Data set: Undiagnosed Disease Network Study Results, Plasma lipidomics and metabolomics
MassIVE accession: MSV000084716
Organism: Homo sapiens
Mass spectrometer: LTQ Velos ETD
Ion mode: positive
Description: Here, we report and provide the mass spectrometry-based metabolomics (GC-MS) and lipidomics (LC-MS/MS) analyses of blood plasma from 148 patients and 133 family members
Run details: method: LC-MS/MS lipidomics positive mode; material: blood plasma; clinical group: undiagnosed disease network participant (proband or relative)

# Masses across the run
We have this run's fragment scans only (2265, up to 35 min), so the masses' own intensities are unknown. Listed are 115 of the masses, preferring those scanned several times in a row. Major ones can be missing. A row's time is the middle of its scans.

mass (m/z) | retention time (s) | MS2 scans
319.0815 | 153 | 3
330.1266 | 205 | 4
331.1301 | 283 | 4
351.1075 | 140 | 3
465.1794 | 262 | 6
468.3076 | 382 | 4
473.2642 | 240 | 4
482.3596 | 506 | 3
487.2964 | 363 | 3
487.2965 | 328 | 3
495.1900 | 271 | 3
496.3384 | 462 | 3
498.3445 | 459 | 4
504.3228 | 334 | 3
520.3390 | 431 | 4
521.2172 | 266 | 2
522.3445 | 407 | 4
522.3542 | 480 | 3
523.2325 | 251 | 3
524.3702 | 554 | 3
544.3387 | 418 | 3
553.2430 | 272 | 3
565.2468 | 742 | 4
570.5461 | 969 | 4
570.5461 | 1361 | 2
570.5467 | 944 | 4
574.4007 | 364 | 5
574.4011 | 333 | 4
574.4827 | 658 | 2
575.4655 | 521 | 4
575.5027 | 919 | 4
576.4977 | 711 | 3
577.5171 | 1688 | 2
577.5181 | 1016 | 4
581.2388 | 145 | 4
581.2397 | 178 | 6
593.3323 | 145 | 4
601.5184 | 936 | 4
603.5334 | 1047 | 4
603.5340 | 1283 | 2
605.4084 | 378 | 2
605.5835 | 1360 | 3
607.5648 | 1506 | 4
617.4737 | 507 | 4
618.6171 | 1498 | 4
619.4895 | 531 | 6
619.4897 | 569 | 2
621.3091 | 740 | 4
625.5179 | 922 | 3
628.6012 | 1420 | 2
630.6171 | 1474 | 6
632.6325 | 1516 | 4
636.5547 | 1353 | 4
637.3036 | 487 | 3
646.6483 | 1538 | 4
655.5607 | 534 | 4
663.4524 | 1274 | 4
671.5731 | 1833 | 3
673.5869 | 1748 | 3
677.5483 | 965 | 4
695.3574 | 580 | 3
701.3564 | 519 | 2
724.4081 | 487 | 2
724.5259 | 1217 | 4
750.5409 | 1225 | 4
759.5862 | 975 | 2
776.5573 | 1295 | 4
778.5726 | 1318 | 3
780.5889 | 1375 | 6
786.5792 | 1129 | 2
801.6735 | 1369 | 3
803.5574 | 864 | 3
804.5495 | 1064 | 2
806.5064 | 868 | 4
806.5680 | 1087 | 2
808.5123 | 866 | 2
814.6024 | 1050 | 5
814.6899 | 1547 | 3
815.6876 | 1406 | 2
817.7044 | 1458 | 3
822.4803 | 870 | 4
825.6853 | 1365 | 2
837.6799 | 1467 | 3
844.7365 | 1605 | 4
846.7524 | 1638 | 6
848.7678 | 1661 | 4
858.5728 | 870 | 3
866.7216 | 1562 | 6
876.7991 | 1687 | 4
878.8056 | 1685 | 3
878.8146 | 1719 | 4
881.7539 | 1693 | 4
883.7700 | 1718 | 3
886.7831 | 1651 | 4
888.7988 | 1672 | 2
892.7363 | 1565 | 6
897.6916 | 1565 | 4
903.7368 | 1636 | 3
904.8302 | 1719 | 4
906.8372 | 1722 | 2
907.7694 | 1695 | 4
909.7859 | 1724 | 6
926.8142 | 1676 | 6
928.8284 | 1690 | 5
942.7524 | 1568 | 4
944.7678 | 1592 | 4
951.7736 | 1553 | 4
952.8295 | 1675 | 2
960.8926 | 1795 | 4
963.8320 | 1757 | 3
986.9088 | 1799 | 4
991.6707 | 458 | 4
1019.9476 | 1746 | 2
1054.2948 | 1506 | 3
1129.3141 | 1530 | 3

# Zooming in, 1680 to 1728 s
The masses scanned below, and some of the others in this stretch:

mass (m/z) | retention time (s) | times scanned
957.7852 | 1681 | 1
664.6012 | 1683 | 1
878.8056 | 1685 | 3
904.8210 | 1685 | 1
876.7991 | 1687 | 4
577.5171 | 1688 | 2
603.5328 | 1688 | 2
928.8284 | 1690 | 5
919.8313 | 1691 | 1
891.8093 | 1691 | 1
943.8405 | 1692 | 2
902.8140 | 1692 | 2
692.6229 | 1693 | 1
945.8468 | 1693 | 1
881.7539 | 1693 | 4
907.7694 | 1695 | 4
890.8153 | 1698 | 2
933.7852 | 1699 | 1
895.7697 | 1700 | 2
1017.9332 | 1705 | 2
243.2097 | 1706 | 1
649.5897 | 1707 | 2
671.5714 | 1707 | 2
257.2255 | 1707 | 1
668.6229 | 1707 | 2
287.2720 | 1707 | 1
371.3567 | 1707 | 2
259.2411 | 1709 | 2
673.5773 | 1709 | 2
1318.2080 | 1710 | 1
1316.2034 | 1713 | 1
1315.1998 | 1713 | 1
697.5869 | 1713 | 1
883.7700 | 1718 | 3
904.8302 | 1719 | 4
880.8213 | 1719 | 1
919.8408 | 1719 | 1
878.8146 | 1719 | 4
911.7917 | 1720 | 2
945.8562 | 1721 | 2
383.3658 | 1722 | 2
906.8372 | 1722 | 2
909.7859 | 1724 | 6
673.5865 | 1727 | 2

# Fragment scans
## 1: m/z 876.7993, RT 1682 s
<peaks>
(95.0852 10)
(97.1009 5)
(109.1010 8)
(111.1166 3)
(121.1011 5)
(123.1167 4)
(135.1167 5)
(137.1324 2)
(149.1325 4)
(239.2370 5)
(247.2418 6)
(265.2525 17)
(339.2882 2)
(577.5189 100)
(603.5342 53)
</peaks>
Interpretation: triacylglycerol; TG 52:2; C55H102O6; [M+NH4]+.
Fragment ions:
  603.5342: C39H71O4+
  577.5189: C37H69O4+
  265.2525: C18H33O+
  247.2418: C18H31+
  239.2370: C16H31O+
  135.1167: C10H15+
  123.1167: C9H15+
  121.1011: C9H13+
  109.1010: C8H13+
  97.1009: C7H13+
  95.0852: C7H11+

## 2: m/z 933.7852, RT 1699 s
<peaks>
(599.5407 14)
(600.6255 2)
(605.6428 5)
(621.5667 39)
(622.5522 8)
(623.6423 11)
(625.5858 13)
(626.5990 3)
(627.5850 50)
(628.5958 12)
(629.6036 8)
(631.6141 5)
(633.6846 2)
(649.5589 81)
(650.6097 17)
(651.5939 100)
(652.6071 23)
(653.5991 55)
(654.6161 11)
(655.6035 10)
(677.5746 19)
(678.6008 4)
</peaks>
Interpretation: Tentative composition C59H106NaO6+.
Fragment ions:
  651.5939: C41H79O5+
  629.6036: C46H77+
  599.5407: C40H71O3+

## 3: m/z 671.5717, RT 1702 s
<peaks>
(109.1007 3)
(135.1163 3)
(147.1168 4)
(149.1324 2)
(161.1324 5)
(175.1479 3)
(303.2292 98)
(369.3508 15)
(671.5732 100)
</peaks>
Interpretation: Tentatively the lipid CE 18:2 (C45H76O2, [M+Na]+).
Fragment ions:
  671.5732: C45H76NaO2+ (precursor)
  369.3508: C27H45+
  303.2292: C18H32NaO2+
  161.1324: C12H17+

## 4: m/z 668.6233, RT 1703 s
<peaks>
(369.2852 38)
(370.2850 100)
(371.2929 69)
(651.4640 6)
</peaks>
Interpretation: Tentative composition C45H80NO2+. What was isolated is the M+2 isotope of that ion.

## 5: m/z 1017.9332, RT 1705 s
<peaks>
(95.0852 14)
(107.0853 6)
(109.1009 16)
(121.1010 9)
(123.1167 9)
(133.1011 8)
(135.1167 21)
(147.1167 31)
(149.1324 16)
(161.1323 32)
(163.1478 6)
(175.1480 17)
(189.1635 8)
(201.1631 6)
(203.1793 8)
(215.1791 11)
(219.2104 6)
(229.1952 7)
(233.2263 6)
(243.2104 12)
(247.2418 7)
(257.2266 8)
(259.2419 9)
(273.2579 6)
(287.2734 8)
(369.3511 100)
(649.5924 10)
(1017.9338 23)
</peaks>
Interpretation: Small ions: 163.1478 C12H19+, 161.1323 C12H17+, 149.1324 C11H17+, 147.1167 C11H15+, 135.1167 C10H15+, 133.1011 C10H13+, 123.1167 C9H15+, 121.1010 C9H13+, 109.1009 C8H13+, 107.0853 C8H11+, 95.0852 C7H11+.

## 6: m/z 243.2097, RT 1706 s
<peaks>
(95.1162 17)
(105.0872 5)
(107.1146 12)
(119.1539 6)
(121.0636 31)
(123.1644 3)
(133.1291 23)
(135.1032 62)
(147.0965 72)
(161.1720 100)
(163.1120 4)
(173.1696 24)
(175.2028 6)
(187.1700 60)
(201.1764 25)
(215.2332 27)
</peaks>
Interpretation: Ion formula C18H27+; adduct and structure open. A better scan would help confirm this. Much of the strong signal is not assigned to this ion.

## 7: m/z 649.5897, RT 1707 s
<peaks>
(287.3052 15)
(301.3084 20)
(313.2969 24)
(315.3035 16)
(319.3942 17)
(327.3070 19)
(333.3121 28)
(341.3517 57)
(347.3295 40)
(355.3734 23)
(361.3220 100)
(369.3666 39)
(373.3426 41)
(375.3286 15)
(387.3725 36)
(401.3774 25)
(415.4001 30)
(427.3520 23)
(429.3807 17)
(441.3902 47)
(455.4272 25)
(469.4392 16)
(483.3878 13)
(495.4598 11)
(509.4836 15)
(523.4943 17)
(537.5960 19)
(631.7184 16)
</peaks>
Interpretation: Elutes with scan 3, and the two masses fit one molecule, C45H76O2, as [M+Na]+ there and [M+H]+ here. The ion is then C45H77O2+.

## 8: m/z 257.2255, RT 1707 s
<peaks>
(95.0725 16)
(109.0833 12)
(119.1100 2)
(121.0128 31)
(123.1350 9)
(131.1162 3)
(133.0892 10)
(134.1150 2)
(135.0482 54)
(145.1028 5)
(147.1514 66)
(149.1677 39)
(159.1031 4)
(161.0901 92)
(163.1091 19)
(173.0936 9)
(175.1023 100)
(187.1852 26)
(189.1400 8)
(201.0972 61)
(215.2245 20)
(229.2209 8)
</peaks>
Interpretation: Ion formula C19H29+; adduct and structure open. A better scan would help confirm this. Much of the strong signal is not assigned to this ion.

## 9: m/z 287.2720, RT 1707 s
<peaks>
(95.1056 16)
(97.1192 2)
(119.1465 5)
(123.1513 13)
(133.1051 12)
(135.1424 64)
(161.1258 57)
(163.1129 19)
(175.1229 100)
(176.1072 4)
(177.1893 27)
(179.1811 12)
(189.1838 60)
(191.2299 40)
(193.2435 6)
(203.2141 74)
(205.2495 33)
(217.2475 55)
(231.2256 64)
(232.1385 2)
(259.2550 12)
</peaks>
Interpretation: Ion formula C21H35+; adduct and structure open. A better scan would help confirm this. Much of the strong signal is not assigned to this ion.

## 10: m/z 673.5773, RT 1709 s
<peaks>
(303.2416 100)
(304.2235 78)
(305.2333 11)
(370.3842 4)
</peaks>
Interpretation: Tentative composition C45H76NaO2+. What was isolated is the M+2 isotope of that ion.

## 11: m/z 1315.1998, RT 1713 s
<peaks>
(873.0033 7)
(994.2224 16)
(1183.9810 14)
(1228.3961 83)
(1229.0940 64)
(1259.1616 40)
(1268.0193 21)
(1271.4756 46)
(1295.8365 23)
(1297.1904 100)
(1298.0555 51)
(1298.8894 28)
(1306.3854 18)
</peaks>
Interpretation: Ion formula C90H156NO4+; adduct and structure open. This ion alone may not settle the call.

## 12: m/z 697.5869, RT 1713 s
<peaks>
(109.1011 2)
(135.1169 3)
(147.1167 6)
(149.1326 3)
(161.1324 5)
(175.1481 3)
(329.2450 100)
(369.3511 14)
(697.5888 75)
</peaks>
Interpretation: Likely formula C47H78O2 ([M+Na]+, ion C47H78NaO2+).
Fragment ions:
  697.5888: C47H78NaO2+ (precursor)
  369.3511: C27H45+
  329.2450: C20H34NaO2+
  161.1324: C12H17+
  147.1167: C11H15+

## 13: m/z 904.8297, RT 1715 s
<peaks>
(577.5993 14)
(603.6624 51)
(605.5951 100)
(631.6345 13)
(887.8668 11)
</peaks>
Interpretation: Tentative composition C57H110NO6+.

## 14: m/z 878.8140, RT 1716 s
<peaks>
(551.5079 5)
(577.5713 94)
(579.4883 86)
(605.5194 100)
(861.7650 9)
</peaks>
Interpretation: Tentative composition C55H108NO6+. A better scan would help confirm this.

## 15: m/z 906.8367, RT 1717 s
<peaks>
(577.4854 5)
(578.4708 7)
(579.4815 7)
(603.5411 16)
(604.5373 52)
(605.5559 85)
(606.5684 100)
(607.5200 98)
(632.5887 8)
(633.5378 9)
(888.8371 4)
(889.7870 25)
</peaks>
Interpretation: Tentative composition C57H110NO6+. What was isolated is the M+2 isotope of that ion.

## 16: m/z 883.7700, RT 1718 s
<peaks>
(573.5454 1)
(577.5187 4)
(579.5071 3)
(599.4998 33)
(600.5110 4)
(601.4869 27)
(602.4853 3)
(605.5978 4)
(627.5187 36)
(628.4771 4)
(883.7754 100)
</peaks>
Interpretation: Tentative composition C55H104NaO6+. A better scan would help confirm this.

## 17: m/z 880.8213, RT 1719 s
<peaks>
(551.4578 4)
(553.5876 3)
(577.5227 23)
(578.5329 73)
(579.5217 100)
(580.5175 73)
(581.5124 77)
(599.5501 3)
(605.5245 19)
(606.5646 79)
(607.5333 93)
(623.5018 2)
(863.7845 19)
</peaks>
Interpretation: Tentative composition C55H108NO6+. What was isolated is the M+2 isotope of that ion.

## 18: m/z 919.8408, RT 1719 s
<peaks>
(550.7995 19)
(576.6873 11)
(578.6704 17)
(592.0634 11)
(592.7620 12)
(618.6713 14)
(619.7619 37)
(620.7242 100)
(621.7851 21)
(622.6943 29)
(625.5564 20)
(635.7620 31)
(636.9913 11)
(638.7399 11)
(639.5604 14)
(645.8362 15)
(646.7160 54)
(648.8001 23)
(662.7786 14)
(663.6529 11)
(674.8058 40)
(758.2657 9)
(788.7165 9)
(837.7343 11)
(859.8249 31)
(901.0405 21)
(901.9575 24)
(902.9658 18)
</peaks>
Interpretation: Tentative composition C57H111N2O6+. This ion alone may not settle the call.

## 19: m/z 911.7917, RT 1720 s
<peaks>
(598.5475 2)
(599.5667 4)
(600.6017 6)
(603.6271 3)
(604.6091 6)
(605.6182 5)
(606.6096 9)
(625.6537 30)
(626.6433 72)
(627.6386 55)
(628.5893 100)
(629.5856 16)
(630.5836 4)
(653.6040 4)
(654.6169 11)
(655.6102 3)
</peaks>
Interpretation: Tentative composition C57H106NaO6+.

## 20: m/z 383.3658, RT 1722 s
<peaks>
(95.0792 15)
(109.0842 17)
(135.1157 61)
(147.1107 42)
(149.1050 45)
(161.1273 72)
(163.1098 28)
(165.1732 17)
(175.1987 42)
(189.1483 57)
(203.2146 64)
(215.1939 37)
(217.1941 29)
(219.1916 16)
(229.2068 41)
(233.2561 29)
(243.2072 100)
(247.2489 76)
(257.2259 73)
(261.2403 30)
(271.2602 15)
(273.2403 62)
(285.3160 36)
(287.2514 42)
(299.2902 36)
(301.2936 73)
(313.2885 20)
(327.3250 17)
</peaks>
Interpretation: Ion formula C28H47+; adduct and structure open. A better scan would help confirm this. Much of the strong signal is not assigned to this ion.

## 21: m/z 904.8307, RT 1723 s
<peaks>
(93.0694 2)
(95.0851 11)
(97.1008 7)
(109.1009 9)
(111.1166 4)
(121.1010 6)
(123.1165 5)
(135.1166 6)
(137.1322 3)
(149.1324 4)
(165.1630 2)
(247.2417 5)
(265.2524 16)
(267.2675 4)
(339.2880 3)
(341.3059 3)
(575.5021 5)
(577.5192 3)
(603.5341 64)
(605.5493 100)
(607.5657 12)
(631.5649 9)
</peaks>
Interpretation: [M+NH4]+ of TG 54:2, C57H106O6 (rule-based lipid annotation). Sum composition; the individual chains are not resolved.
Fragment ions:
  631.5649: C41H75O4+
  607.5657: C39H75O4+
  605.5493: C39H73O4+
  603.5341: C39H71O4+
  575.5021: C37H67O4+
  265.2524: C18H33O+
  247.2417: C18H31+
  149.1324: C11H17+
  135.1166: C10H15+
  123.1165: C9H15+
  121.1010: C9H13+
  111.1166: C8H15+
  109.1009: C8H13+
  97.1008: C7H13+
  95.0851: C7H11+

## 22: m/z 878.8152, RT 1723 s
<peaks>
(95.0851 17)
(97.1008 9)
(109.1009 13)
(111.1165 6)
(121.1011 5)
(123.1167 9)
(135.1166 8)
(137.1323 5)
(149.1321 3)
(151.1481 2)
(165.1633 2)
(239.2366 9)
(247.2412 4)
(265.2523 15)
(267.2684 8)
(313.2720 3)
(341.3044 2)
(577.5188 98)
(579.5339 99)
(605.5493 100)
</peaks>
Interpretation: Lipid: TG 52:1 (C55H104O6, [M+NH4]+).
Fragment ions:
  605.5493: C39H73O4+
  579.5339: C37H71O4+
  577.5188: C37H69O4+
  267.2684: C18H35O+
  265.2523: C18H33O+
  247.2412: C18H31+
  239.2366: C16H31O+
  137.1323: C10H17+
  135.1166: C10H15+
  123.1167: C9H15+
  121.1011: C9H13+
  111.1165: C8H15+
  109.1009: C8H13+
  97.1008: C7H13+
  95.0851: C7H11+

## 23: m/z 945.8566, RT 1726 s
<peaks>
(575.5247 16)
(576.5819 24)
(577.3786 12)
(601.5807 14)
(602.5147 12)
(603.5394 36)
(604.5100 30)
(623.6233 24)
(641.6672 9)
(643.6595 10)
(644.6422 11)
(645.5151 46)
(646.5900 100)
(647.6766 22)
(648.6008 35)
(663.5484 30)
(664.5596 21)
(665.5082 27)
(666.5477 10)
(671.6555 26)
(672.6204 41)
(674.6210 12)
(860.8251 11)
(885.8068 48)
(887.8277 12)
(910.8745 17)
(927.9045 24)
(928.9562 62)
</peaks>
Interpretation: Tentative composition C59H113N2O6+. This ion alone may not settle the call.

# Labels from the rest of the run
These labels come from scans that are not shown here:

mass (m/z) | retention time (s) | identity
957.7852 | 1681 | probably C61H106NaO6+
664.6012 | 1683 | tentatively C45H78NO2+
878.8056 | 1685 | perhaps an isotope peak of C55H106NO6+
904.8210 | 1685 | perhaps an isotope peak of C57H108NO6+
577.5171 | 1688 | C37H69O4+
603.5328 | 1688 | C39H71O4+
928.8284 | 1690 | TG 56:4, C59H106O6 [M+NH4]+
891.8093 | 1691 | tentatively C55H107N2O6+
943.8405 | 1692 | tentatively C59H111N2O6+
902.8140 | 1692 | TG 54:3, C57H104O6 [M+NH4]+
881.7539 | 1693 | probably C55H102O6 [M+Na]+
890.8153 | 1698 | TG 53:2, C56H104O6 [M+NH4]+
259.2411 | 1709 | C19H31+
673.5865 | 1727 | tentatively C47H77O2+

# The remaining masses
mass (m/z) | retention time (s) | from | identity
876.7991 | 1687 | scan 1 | TG 52:2, C55H102O6 [M+NH4]+
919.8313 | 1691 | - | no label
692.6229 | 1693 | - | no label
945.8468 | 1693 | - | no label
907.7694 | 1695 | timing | probably [M+Na]+ of the molecule that gives 902.8140 (TG 54:3)
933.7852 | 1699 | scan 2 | tentatively C59H106NaO6+
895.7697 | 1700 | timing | probably [M+Na]+ of the molecule that gives 890.8153 (TG 53:2)
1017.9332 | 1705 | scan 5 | no label
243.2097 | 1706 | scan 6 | probably C18H27+ (the spectrum may be mixed)
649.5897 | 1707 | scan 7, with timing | probably [M+H]+ of the molecule that gives 671.5714 (tentatively CE 18:2)
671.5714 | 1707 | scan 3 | tentatively CE 18:2, C45H76O2 [M+Na]+
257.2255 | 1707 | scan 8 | probably C19H29+ (the spectrum may be mixed)
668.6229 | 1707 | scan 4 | perhaps an isotope peak of C45H80NO2+
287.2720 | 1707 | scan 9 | probably C21H35+ (the spectrum may be mixed)
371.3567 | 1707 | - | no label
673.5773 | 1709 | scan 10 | perhaps an isotope peak of C45H76NaO2+
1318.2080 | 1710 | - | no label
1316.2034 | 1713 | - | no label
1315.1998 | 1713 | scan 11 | probably C90H156NO4+
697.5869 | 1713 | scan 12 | probably C47H78O2 [M+Na]+
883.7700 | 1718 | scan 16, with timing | probably [M+Na]+ of the molecule that gives 878.8146 (TG 52:1)
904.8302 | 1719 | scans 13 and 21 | TG 54:2, C57H106O6 [M+NH4]+
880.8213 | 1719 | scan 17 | perhaps an isotope peak of C55H108NO6+
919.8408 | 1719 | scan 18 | tentatively C57H111N2O6+
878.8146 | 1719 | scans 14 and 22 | TG 52:1, C55H104O6 [M+NH4]+
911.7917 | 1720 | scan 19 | perhaps an isotope peak of C57H106NaO6+
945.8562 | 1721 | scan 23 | tentatively C59H113N2O6+
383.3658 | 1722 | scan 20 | probably C28H47+ (the spectrum may be mixed)
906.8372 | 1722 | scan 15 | perhaps an isotope peak of C57H110NO6+
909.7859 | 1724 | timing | probably [M+Na]+ of the molecule that gives 904.8302 (TG 54:2)

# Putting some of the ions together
- At 1692 s, 2 masses probably come from one molecule, TG 54:3 (C57H104O6): 902.8140 [M+NH4]+ and 907.7694 [M+Na]+.
- At 1698 s, 2 masses probably come from one molecule, TG 53:2 (C56H104O6): 890.8153 [M+NH4]+ and 895.7697 [M+Na]+.
- At 1707 s, 2 masses probably come from one molecule, tentatively CE 18:2 (C45H76O2): 671.5714 [M+Na]+ and 649.5897 [M+H]+.
- At 1719 s, 2 masses probably come from one molecule, TG 54:2 (C57H106O6): 904.8302 [M+NH4]+ and 909.7859 [M+Na]+.
- At 1719 s, 2 masses probably come from one molecule, TG 52:1 (C55H104O6): 878.8146 [M+NH4]+ and 883.7700 [M+Na]+.